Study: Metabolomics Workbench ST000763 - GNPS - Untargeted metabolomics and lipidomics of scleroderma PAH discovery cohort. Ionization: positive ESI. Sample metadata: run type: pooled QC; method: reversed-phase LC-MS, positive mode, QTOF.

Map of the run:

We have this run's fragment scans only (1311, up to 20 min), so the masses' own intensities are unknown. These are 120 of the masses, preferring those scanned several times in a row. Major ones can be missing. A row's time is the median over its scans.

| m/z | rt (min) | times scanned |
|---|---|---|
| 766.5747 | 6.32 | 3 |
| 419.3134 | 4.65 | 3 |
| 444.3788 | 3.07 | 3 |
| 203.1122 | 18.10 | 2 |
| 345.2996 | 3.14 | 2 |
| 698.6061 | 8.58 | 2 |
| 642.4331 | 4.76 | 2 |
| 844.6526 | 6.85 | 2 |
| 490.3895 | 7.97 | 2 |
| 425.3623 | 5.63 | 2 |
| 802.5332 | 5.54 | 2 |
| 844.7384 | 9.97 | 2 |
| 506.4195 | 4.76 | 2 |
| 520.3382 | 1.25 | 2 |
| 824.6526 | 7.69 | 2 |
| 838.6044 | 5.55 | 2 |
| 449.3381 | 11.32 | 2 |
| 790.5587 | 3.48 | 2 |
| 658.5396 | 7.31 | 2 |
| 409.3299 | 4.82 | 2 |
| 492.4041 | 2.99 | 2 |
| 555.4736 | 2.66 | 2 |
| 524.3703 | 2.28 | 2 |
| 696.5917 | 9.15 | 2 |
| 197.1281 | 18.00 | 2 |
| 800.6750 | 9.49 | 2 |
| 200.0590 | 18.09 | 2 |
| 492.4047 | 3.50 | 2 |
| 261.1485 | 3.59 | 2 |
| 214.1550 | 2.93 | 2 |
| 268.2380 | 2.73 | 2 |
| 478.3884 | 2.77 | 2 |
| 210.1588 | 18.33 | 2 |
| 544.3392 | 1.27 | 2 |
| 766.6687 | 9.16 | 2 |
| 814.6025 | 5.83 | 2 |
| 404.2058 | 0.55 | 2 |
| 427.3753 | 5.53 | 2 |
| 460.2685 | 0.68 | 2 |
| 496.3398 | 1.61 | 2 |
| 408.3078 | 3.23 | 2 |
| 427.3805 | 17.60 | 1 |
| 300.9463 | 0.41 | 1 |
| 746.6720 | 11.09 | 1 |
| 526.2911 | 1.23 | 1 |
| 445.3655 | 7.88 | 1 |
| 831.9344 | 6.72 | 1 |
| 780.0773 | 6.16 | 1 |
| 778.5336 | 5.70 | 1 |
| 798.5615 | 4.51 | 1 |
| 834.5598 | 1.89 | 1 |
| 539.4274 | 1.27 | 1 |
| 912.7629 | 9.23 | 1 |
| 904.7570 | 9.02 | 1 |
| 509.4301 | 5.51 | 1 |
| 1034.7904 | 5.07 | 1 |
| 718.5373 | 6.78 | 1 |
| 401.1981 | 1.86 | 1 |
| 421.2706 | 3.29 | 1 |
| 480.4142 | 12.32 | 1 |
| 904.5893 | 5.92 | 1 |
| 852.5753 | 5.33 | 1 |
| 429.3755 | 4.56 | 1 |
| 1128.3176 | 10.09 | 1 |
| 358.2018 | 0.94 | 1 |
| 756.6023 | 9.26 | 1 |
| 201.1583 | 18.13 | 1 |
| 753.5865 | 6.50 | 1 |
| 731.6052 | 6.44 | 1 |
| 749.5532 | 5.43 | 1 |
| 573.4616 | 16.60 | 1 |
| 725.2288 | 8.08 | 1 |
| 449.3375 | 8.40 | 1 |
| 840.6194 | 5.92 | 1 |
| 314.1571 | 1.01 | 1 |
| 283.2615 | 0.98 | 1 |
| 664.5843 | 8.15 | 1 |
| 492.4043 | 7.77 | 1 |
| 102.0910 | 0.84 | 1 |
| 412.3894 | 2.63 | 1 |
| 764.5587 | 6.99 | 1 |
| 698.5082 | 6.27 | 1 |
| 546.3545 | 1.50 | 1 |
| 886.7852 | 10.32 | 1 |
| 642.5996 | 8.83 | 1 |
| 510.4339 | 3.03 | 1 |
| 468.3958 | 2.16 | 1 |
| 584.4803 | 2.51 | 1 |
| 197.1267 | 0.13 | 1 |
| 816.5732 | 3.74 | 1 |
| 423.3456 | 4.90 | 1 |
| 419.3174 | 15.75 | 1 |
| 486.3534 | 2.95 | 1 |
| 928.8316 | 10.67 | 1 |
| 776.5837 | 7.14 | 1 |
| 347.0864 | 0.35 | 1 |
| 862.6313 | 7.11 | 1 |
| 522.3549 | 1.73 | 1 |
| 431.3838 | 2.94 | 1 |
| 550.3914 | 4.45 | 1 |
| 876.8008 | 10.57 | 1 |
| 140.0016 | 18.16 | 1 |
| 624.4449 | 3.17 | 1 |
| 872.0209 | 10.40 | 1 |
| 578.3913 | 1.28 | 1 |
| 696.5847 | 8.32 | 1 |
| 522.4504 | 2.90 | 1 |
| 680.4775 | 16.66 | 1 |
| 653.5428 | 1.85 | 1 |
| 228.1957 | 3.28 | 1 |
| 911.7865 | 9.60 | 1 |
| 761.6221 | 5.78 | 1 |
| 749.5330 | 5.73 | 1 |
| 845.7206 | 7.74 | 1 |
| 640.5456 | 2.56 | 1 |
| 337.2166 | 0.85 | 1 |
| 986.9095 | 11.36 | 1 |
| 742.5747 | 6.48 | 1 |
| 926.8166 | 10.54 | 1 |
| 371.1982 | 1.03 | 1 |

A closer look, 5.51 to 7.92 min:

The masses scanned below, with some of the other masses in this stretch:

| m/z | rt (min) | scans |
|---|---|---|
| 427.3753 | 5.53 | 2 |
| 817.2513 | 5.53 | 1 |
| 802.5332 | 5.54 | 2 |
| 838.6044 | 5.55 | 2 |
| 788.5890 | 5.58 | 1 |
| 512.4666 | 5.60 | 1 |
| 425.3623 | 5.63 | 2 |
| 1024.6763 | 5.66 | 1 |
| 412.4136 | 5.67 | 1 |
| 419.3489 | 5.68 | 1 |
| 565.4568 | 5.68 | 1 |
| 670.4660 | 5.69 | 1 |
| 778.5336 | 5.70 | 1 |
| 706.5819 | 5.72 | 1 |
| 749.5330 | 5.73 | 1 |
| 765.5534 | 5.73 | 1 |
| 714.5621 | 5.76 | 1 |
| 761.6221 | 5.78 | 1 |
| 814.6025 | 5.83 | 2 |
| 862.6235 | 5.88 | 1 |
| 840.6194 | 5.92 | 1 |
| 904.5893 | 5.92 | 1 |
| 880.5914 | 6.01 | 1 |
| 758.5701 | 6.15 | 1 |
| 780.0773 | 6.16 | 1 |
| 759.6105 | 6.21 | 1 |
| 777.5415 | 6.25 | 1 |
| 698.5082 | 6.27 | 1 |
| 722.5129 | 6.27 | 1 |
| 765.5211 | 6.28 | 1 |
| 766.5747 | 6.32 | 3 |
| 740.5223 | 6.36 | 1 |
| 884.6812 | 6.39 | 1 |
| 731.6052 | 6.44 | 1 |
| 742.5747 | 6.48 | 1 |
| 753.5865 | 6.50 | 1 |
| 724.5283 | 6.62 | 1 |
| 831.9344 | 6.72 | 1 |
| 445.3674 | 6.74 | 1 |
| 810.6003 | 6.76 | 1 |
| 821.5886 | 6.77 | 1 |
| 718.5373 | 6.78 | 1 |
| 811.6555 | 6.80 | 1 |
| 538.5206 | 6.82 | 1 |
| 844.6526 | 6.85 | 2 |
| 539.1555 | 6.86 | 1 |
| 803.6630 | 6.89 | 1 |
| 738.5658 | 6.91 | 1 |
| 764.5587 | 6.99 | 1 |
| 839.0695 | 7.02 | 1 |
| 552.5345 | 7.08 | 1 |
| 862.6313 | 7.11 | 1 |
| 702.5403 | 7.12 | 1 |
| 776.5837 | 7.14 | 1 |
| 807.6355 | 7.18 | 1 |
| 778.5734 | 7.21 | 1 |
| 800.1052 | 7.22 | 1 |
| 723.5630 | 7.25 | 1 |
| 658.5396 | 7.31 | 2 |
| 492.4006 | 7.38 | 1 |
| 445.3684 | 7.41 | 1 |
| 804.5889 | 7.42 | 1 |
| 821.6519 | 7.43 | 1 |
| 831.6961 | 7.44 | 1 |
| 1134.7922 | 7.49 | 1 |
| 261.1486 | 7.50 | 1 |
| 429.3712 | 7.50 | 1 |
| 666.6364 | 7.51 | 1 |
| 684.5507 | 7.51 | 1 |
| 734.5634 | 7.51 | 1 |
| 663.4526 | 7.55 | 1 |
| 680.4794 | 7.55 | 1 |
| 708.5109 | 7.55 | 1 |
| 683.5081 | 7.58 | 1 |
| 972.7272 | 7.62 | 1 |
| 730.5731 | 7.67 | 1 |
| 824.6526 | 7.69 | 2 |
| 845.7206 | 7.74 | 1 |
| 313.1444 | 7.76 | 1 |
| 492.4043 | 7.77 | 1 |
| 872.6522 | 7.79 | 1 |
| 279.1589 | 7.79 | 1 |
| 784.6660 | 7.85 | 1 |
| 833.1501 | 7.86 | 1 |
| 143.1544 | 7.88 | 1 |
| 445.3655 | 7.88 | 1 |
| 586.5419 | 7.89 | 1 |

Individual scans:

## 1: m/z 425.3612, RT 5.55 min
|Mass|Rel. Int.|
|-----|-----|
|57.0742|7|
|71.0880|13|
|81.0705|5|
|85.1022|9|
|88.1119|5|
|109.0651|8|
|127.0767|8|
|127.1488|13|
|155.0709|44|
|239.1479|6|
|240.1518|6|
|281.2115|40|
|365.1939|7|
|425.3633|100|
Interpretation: Likely DINCH, CC(C)CCCCCCOC(=O)C1CCCCC1C(=O)OCCCCCCC(C)C (C26H48O4, [M+H]+). Confidence 0.73.
Ranked candidates for C26H48O4 [M+H]+: DINCH, CC(C)CCCCCCOC(=O)C1CCCCC1C(=O)OCCCCCCC(C)C 73%; bis(3,5,5-trimethylhexyl) cyclohexane-1,2-dicarboxylate, CC(CCOC(=O)C1CCCCC1C(=O)OCCC(C)CC(C)(C)C)CC(C)(C)C 9%; none of these 18%
Assigned peaks: m/z 81.0705 C6H9+; m/z 85.1022 C6H13+ from *CCCC(C)C; m/z 109.0651 C7H9O+; m/z 127.0767 C7H11O2+; m/z 127.1488 C9H19+ from *CCCCCCC(C)C; m/z 155.0709 C8H11O3+; m/z 281.2115 C17H29O3+ from *C(=O)C1CCCCC1C(=O)OCCCCCCC(C)C; m/z 425.3633 C26H49O4+ (precursor)

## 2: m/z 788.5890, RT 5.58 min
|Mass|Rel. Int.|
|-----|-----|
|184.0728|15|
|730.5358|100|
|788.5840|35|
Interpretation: Ion formula probably C42H83N3O8P+. Confidence 0.58.
Ranked candidates for C42H82N3O8P [M+H]+: CCCCCCCCCCCCCCCC(=O)OCC(COP(=O)([O-])OCC[N+](C)(C)C)OC(=O)CCCCCCCCCCCCC1(CCCC)N=N1 14%; CCCCCCCCCCCCCCCCCC(=O)OCC(COP(=O)([O-])OCC[N+](C)(C)C)OC(=O)CCCCCCCCCCC1(CCCC)N=N1 5%; CCCCCCCCCCCCCCCCCC(=O)OCC(COP(=O)([O-])OCC[N+](C)(C)C)OC(=O)CCCCC1(CCCCCCCCCC)N=N1 3%; none of these 78%
Assigned peaks: m/z 730.5358 C40H77NO8P+; m/z 788.5840 C42H83N3O8P+ (precursor)

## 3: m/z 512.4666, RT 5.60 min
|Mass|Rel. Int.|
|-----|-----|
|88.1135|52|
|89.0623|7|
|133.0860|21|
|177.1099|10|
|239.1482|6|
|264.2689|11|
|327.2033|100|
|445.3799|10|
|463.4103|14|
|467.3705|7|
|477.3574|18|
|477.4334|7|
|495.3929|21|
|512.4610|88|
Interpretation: Ion formula probably C31H62NO4+.

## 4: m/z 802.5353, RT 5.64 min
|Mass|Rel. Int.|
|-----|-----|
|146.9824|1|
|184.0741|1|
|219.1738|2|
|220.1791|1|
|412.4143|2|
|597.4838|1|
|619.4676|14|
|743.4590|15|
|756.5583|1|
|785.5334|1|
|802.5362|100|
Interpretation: Likely the lipid PC 36:5 (C44H78NO8P, [M+Na]+). Confidence 0.85.
Assigned peaks: m/z 146.9824 C2H5NaO4P+; m/z 412.4143 C26H54NO2+; m/z 743.4590 C41H69NaO8P+; m/z 802.5362 C44H78NNaO8P+ (precursor)

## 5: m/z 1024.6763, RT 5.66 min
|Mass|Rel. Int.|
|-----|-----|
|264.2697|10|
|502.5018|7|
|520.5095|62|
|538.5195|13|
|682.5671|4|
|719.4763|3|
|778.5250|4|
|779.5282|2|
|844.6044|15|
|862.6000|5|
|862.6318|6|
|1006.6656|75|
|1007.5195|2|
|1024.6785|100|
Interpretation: Ion C52H98NO18+, likely [M+H]+ of C52H97NO18; structure open. Confidence 0.99.
Ranked candidates for C52H97NO18 [M+H]+: CCCCCCCCCCCCCC=CC(O)C(COC1OC(CO)C(OC2OC(CO)C(OC3OC(CO)C(O)C(O)C3O)C(O)C2O)C(O)C1O)NC(=O)CCCCCCCCCCCCCCC 27%; iGb3Cer d18:1/16:0, CCCCCCCCCCCCCC=CC(O)C(COC1OC(CO)C(OC2OC(CO)C(O)C(OC3OC(CO)C(O)C(O)C3O)C2O)C(O)C1O)NC(=O)CCCCCCCCCCCCCCC 7%; CCCCCCCCCCCCCC=CC(O)C(COC1OC(COC2OC(COC3OC(CO)C(O)C(O)C3O)C(O)C(O)C2O)C(O)C(O)C1O)NC(=O)CCCCCCCCCCCCCCC 4%; none of these 62%
Assigned peaks: m/z 264.2697 C18H34N+; m/z 502.5018 C34H64NO+; m/z 682.5671 C40H76NO7+; m/z 719.4763 C34H71O15+; m/z 844.6044 C42H86NO15+; m/z 862.6000 C49H84NO11+; m/z 862.6318 C46H88NO13+; m/z 1006.6656 C52H96NO17+; m/z 1024.6785 C52H98NO18+ (precursor)

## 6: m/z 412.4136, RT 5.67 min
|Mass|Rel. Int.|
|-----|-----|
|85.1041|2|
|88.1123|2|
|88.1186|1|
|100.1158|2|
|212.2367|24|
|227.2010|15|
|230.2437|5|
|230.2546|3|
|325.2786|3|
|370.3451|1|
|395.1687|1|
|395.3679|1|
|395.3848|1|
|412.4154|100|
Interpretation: Ion C26H54NO2+, likely [M+H]+ of C26H53NO2; structure open. A better scan would help confirm this. Confidence 0.90.
Ranked candidates for C26H53NO2 [M+H]+: N-dodecyl-N-(2-hydroxyethyl)dodecanamide, CCCCCCCCCCCCN(CCO)C(=O)CCCCCCCCCCC 16%; CCCCCCCCCCCCNCCOC(=O)CCCCCCCCCCC (in silico) 5%; none of these 79%
Assigned peaks: m/z 88.1123 C5H14N+; m/z 212.2367 C14H30N+; m/z 227.2010 C14H27O2+; m/z 412.4154 C26H54NO2+ (precursor)

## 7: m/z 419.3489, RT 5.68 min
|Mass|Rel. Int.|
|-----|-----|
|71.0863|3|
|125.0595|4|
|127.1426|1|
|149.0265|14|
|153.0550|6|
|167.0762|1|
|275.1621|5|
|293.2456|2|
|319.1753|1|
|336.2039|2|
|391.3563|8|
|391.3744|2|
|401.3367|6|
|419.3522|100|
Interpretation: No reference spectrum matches. Formula: undetermined. Mass differences fit CO to 391.3563. Small ions: 71.0863 C5H11+.

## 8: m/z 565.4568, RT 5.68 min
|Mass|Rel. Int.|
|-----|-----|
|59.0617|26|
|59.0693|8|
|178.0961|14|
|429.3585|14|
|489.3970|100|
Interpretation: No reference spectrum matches. Ranked ion formulas (unconfirmed): C33H61N2O5+, score 0.17.

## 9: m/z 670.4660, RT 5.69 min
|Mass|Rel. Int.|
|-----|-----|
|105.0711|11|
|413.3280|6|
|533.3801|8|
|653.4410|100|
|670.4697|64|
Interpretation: Tentatively CCCCCCCCCCCCCCCCCC(=O)OCC(O)C1OC(c2ccc(C)cc2)OC2COC(c3ccc(C)cc3)OC21 or a related isomer (C40H60O7, [M+NH4]+). Confidence 0.59.
Assigned peaks: m/z 105.0711 C8H9+; m/z 413.3280 C24H45O5+; m/z 653.4410 C40H61O7+; m/z 670.4697 C40H64NO7+ (precursor)

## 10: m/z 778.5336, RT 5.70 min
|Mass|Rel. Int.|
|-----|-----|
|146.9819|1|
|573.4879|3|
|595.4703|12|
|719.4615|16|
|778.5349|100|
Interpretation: Ion formula probably C42H78NNaO8P+. Confidence 0.51.
Assigned peaks: m/z 146.9819 C2H5NaO4P+; m/z 719.4615 C39H69NaO8P+; m/z 778.5349 C42H78NNaO8P+ (precursor)

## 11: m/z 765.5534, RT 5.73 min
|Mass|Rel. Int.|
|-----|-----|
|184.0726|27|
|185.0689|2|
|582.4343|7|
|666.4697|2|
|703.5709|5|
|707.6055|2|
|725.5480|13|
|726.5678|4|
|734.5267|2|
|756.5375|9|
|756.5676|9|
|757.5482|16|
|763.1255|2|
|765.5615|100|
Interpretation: Likely the lipid SM 38:6;O3 (C43H77N2O7P, [M+H]+).

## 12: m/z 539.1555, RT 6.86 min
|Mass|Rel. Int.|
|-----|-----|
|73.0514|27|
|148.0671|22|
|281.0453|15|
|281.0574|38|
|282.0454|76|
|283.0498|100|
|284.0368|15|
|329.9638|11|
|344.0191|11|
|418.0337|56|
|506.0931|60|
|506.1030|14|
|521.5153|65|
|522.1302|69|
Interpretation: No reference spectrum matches. Formula: undetermined. Mass differences fit NH3 to 522.1302.

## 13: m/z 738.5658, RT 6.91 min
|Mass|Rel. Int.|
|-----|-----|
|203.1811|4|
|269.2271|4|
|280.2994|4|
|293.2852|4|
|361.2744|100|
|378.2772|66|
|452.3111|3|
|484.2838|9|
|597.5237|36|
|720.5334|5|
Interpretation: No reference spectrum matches. Ranked ion formulas (unconfirmed): C46H76NO6+, score 0.37.

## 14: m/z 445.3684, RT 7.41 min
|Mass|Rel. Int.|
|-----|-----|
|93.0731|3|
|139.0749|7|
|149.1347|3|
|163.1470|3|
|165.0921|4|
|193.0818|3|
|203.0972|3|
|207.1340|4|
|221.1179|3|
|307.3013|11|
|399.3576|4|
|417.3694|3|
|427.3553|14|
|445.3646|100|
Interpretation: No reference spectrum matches. Ranked ion formulas (unconfirmed): C29H49O3+, score 0.92. Assuming C29H49O3+: fragment formulas: 427.3553 C29H47O2+, 307.3013 C21H39O+, 221.1179 C13H17O3+, 165.0921 C10H13O2+, 139.0749 C8H11O2+.

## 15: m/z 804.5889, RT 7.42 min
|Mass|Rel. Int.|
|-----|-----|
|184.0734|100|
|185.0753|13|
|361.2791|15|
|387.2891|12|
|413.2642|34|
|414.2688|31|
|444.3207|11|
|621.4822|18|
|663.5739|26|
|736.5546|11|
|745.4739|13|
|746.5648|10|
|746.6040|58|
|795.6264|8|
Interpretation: Ion formula probably C47H83NO7P+. A better scan would help confirm this. Confidence 0.84.
Assigned peaks: m/z 184.0734 C5H15NO4P+; m/z 361.2791 C26H35N+•; m/z 387.2891 C25H39O3+; m/z 663.5739 C45H75O3+; m/z 746.5648 C45H79O6P+•

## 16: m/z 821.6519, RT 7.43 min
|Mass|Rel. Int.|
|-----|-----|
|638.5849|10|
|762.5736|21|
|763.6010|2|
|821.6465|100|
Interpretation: The ion is C46H91N2NaO6P+.

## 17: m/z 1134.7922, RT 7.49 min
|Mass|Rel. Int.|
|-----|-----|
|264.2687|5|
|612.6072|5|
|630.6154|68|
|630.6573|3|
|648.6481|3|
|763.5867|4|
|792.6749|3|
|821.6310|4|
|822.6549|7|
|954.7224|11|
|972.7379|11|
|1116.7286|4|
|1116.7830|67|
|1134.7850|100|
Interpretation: The ion is C60H112NO18+. Confidence 0.96. Likely class: Sphingolipids. A better scan would help confirm this.
Assigned peaks: m/z 264.2687 C18H34N+; m/z 630.6573 C43H84NO+; m/z 648.6481 C46H82N+; m/z 792.6749 C48H90NO7+; m/z 822.6549 C49H90O9+•; m/z 954.7224 C54H100NO12+; m/z 972.7379 C54H102NO13+; m/z 1116.7830 C60H110NO17+; m/z 1134.7850 C60H112NO18+ (precursor)

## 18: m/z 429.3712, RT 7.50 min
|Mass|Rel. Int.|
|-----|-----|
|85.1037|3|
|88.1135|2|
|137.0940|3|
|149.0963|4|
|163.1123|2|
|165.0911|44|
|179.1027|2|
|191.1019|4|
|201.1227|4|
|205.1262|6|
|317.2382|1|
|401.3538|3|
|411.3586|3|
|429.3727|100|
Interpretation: The ion is C29H49O2+. Confidence 0.97. Likely class: Prenol lipids. A better scan would help confirm this.
Ranked candidates for C29H48O2 [M+H]+: Cc1c(C)c2c(c(C)c1O)C=CC(C)(CCCC(C)CCCC(C)CCCC(C)C)O2 24%; C=C(C)C(CCC(C)CCCC(C)C)CCC1(C)CCc2c(C)c(O)c(C)c(C)c2O1 4%; none of these 72%
Assigned peaks: m/z 149.0963 C10H13O+; m/z 163.1123 C11H15O+; m/z 165.0911 C10H13O2+; m/z 429.3727 C29H49O2+ (precursor)

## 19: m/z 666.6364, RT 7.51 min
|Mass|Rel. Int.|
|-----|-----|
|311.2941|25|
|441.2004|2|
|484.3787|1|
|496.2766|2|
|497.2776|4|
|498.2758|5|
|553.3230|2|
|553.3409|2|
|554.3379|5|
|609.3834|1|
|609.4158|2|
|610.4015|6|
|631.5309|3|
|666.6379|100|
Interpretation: Ion formula probably C42H84NO4+. Confidence 0.66.
Ranked candidates for C42H84NO4 [M]+: dimethylbis[2-(octadecanoyloxy)ethyl]azanium, CCCCCCCCCCCCCCCCCC(=O)OCC[N+](C)(C)CCOC(=O)CCCCCCCCCCCCCCCCC 36%; none of these 64%
Assigned peaks: m/z 311.2941 C20H39O2+; m/z 666.6379 C42H84NO4+ (precursor)

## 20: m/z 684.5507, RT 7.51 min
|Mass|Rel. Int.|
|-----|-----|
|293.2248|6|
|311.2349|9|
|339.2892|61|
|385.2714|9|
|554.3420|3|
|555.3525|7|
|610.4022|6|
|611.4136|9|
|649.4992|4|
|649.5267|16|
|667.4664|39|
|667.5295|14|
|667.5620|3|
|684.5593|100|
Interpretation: Ion formula probably C43H74NO5+. A better scan would help confirm this.

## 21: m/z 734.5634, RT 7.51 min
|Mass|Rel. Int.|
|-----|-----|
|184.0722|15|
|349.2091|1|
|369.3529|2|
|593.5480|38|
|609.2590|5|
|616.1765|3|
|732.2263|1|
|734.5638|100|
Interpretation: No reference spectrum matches. Ranked ion formulas (unconfirmed): C40H81NO8P+, score 0.17. Mass differences fit C2H8NO4P to 593.5480.

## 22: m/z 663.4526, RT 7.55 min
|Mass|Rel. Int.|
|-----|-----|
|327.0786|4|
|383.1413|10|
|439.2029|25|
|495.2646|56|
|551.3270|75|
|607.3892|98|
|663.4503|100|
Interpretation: Tris(2,4-di-tert-butylphenyl)phosphate, C42H63O4P, [M+H]+, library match (level 2). SMILES c1(OP(=O)(Oc2ccc(C(C)(C)C)cc2C(C)(C)C)Oc2ccc(C(C)(C)C)cc2C(C)(C)C)ccc(C(C)(C)C)cc1C(C)(C)C.
Assigned peaks: m/z 383.1413 C22H24O4P+; m/z 439.2029 C26H32O4P+; m/z 495.2646 C30H40O4P+; m/z 551.3270 C34H48O4P+; m/z 607.3892 C38H56O4P+; m/z 663.4503 C42H64O4P+ (precursor)

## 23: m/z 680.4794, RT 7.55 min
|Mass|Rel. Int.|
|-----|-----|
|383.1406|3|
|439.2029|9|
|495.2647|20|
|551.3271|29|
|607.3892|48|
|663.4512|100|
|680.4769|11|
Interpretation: Elutes with scan 22, and the two masses fit one molecule, C42H63O4P, as [M+H]+ there and [M+NH4]+ here. Likely Tris(2,4-di-tert-butylphenyl)phosphate, CC(C)(C)c1ccc(OP(=O)(Oc2ccc(C(C)(C)C)cc2C(C)(C)C)Oc2ccc(C(C)(C)C)cc2C(C)(C)C)c(C(C)(C)C)c1 (C42H63O4P, [M+NH4]+). Confidence 0.73.
Ranked candidates for C42H63O4P [M+NH4]+: Tris(2,4-di-tert-butylphenyl)phosphate, CC(C)(C)c1ccc(OP(=O)(Oc2ccc(C(C)(C)C)cc2C(C)(C)C)Oc2ccc(C(C)(C)C)cc2C(C)(C)C)c(C(C)(C)C)c1 73%; tris(3,5-ditert-butylphenyl) phosphate, CC(C)(C)c1cc(OP(=O)(Oc2cc(C(C)(C)C)cc(C(C)(C)C)c2)Oc2cc(C(C)(C)C)cc(C(C)(C)C)c2)cc(C(C)(C)C)c1 4%; none of these 23%
Assigned peaks: m/z 439.2029 C26H32O4P+; m/z 495.2647 C30H40O4P+; m/z 551.3271 C34H48O4P+; m/z 607.3892 C38H56O4P+; m/z 663.4512 C42H64O4P+; m/z 680.4769 C42H67NO4P+ (precursor)

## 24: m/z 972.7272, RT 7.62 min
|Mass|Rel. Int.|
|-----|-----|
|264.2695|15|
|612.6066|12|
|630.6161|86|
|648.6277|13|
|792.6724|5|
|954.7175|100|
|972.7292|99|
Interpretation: The ion is C54H102NO13+. Confidence 1.00. Likely class: Sphingolipids.
Assigned peaks: m/z 264.2695 C18H34N+; m/z 630.6161 C42H80NO2+; m/z 648.6277 C42H82NO3+; m/z 792.6724 C48H90NO7+; m/z 972.7292 C54H102NO13+ (precursor)

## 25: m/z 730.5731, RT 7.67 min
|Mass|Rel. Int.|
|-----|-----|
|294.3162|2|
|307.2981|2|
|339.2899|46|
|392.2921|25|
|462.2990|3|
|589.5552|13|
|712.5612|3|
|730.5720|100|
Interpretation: Tentatively the lipid PE O-36:2 (C41H80NO7P, [M+H]+). Confidence 0.55.
Assigned peaks: m/z 294.3162 C20H40N+; m/z 339.2899 C21H39O3+; m/z 392.2921 C20H43NO4P+; m/z 462.2990 C23H45NO6P+; m/z 589.5552 C39H73O3+; m/z 712.5612 C41H79NO6P+; m/z 730.5720 C41H81NO7P+ (precursor)

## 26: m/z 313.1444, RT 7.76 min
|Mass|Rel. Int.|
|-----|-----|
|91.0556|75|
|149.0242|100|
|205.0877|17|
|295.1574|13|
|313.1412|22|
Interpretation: [M+H]+ of C19H20O4; probably Benzyl butyl phthalate, CCCCOC(=O)c1ccccc1C(=O)OCc1ccccc1 or a near isomer. Confidence 0.81. Likely class: Benzene and substituted derivatives.
Ranked candidates for C19H20O4 [M+H]+: Benzyl butyl phthalate, CCCCOC(=O)c1ccccc1C(=O)OCc1ccccc1 45%; none of these 55%
Assigned peaks: m/z 91.0556 C7H7+; m/z 149.0242 C8H5O3+; m/z 205.0877 C12H13O3+; m/z 313.1412 C19H21O4+ (precursor)

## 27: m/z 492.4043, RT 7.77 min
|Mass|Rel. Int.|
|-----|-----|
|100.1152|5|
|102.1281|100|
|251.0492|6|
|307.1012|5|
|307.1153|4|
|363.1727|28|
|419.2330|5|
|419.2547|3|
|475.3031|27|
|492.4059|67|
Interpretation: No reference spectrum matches. Ranked ion formulas (unconfirmed): C30H54NO4+, score 0.12. Small ions: 102.1281 C6H16N+.

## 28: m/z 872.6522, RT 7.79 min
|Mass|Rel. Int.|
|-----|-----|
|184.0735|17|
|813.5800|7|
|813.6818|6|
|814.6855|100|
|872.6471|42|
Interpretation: Ion formula probably C50H92NNaO7P+. Much of the strong signal is not assigned to this ion.

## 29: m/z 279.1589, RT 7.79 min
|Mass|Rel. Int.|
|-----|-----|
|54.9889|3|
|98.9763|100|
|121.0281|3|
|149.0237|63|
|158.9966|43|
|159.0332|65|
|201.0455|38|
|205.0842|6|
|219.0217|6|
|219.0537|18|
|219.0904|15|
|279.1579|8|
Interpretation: Ion formula probably C16H23O4+. May be an in-source fragment. Much of the strong signal is not assigned to this ion.

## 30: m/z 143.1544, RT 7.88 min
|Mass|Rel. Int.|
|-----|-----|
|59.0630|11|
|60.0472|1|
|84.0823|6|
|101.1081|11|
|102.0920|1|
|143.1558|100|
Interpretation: Ion C8H19N2+, likely [M+H]+ of C8H18N2; structure open.

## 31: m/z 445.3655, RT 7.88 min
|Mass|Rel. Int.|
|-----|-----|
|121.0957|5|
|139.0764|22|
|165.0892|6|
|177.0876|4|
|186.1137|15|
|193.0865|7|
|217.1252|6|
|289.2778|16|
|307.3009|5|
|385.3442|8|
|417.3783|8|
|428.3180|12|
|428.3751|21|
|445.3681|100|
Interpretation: Ion formula probably C29H49O3+. A better scan would help confirm this.

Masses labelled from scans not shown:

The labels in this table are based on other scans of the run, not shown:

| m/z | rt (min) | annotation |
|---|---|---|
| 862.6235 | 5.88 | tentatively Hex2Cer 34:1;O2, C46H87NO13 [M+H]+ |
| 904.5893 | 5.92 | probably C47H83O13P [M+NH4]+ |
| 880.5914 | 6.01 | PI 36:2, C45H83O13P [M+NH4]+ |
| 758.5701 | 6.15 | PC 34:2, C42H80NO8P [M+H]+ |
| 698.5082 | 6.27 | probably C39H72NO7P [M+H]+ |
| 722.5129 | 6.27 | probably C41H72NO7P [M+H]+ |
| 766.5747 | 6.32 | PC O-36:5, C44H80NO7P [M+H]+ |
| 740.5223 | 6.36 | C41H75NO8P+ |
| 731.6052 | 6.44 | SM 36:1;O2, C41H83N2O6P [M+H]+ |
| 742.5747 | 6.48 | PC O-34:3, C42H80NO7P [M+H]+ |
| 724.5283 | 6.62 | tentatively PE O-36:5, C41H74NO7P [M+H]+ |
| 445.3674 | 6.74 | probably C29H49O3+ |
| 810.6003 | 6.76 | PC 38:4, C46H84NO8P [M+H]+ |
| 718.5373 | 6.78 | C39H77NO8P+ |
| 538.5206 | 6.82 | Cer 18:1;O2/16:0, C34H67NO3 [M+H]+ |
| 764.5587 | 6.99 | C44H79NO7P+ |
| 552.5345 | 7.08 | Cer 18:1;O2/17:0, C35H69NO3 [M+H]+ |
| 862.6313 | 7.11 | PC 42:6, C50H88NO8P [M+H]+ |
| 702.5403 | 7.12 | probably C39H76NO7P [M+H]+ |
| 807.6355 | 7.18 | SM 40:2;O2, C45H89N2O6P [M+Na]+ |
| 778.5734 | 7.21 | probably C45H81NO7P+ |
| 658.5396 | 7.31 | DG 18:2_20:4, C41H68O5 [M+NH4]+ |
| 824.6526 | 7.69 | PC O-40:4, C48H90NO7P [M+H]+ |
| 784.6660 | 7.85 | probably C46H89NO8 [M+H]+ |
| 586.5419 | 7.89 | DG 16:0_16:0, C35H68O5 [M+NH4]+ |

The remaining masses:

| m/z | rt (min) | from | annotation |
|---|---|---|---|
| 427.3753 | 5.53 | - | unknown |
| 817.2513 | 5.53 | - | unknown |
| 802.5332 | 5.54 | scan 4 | likely PC 36:5, C44H78NO8P [M+Na]+ |
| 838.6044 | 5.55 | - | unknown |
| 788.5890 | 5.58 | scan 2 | tentatively C42H83N3O8P+ |
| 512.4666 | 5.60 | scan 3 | tentatively C31H62NO4+ |
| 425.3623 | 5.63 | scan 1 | likely DINCH, C26H48O4 [M+H]+, usually a lab contaminant |
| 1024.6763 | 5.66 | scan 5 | probably C52H97NO18 [M+H]+ |
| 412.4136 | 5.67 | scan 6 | probably C26H53NO2 [M+H]+ |
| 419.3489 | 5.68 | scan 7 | unknown |
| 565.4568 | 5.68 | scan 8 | unknown |
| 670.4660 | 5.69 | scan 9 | tentatively CCCCCCCCCCCCCCCCCC(=O)OCC(O)C1OC(c2ccc(C)cc2)OC2COC(c3ccc(C)cc3)OC21 or an isomer, C40H60O7 [M+NH4]+, usually a lab contaminant |
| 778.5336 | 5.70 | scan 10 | tentatively C42H78NNaO8P+ |
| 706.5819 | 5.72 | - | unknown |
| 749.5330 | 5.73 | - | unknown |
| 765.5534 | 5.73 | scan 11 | likely SM 38:6;O3, C43H77N2O7P [M+H]+ |
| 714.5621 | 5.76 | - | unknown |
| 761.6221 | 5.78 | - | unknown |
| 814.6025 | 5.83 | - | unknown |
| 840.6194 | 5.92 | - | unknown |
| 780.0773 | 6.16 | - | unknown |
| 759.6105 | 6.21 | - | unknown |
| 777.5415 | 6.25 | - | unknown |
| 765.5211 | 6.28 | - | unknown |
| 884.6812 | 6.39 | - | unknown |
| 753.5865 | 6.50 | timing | probably [M+Na]+ of the molecule that gives 731.6052 (SM 36:1;O2) |
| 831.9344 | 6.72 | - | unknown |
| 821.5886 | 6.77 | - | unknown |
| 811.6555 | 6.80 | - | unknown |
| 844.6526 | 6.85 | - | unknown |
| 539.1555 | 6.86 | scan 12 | unknown |
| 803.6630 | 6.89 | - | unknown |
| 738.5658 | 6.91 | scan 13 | unknown |
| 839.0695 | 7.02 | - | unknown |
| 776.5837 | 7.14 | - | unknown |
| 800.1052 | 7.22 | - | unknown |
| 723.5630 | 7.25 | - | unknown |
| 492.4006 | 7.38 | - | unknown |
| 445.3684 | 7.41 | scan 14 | unknown |
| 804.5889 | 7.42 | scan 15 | tentatively C47H83NO7P+ |
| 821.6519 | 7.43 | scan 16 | probably C46H91N2NaO6P+ |
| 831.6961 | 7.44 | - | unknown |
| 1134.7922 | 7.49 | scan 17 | probably C60H112NO18+ |
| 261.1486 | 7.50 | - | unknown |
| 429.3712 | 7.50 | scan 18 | probably C29H49O2+ |
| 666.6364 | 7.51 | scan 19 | tentatively C42H84NO4+ |
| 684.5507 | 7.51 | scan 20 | tentatively C43H74NO5+ |
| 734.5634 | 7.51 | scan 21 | unknown |
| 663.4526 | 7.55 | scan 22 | putatively Tris(2,4-di-tert-butylphenyl)phosphate, C42H63O4P [M+H]+, usually a lab contaminant |
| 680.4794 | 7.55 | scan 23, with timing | probably [M+NH4]+ of the molecule that gives 663.4526 (putatively Tris(2,4-di-tert-butylphenyl)phosphate), usually a lab contaminant |
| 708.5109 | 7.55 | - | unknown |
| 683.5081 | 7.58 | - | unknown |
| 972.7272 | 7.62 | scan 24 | C54H102NO13+ |
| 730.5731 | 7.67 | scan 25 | tentatively PE O-36:2, C41H80NO7P [M+H]+ |
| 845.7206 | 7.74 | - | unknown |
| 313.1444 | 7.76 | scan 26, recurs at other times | likely Benzyl butyl phthalate or an isomer, C19H20O4 [M+H]+, usually a lab contaminant (perhaps background, or a peak's tail) |
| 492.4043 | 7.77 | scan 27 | unknown |
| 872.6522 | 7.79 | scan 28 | tentatively C50H92NNaO7P+ (the spectrum may be mixed) |
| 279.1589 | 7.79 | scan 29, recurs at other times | tentatively C16H23O4+ (the spectrum may be mixed) (perhaps background, or a peak's tail) |
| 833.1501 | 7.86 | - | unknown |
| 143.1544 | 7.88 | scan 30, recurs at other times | probably C8H18N2 [M+H]+ (perhaps background, or a peak's tail) |
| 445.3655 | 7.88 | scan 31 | tentatively C29H49O3+ |

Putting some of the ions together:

- At 6.44 min, 2 masses probably come from one molecule, SM 36:1;O2 (C41H83N2O6P): 731.6052 [M+H]+ and 753.5865 [M+Na]+.
- At 7.55 min, 2 masses probably come from one molecule, putatively Tris(2,4-di-tert-butylphenyl)phosphate (C42H63O4P), usually a lab contaminant: 663.4526 [M+H]+ and 680.4794 [M+NH4]+.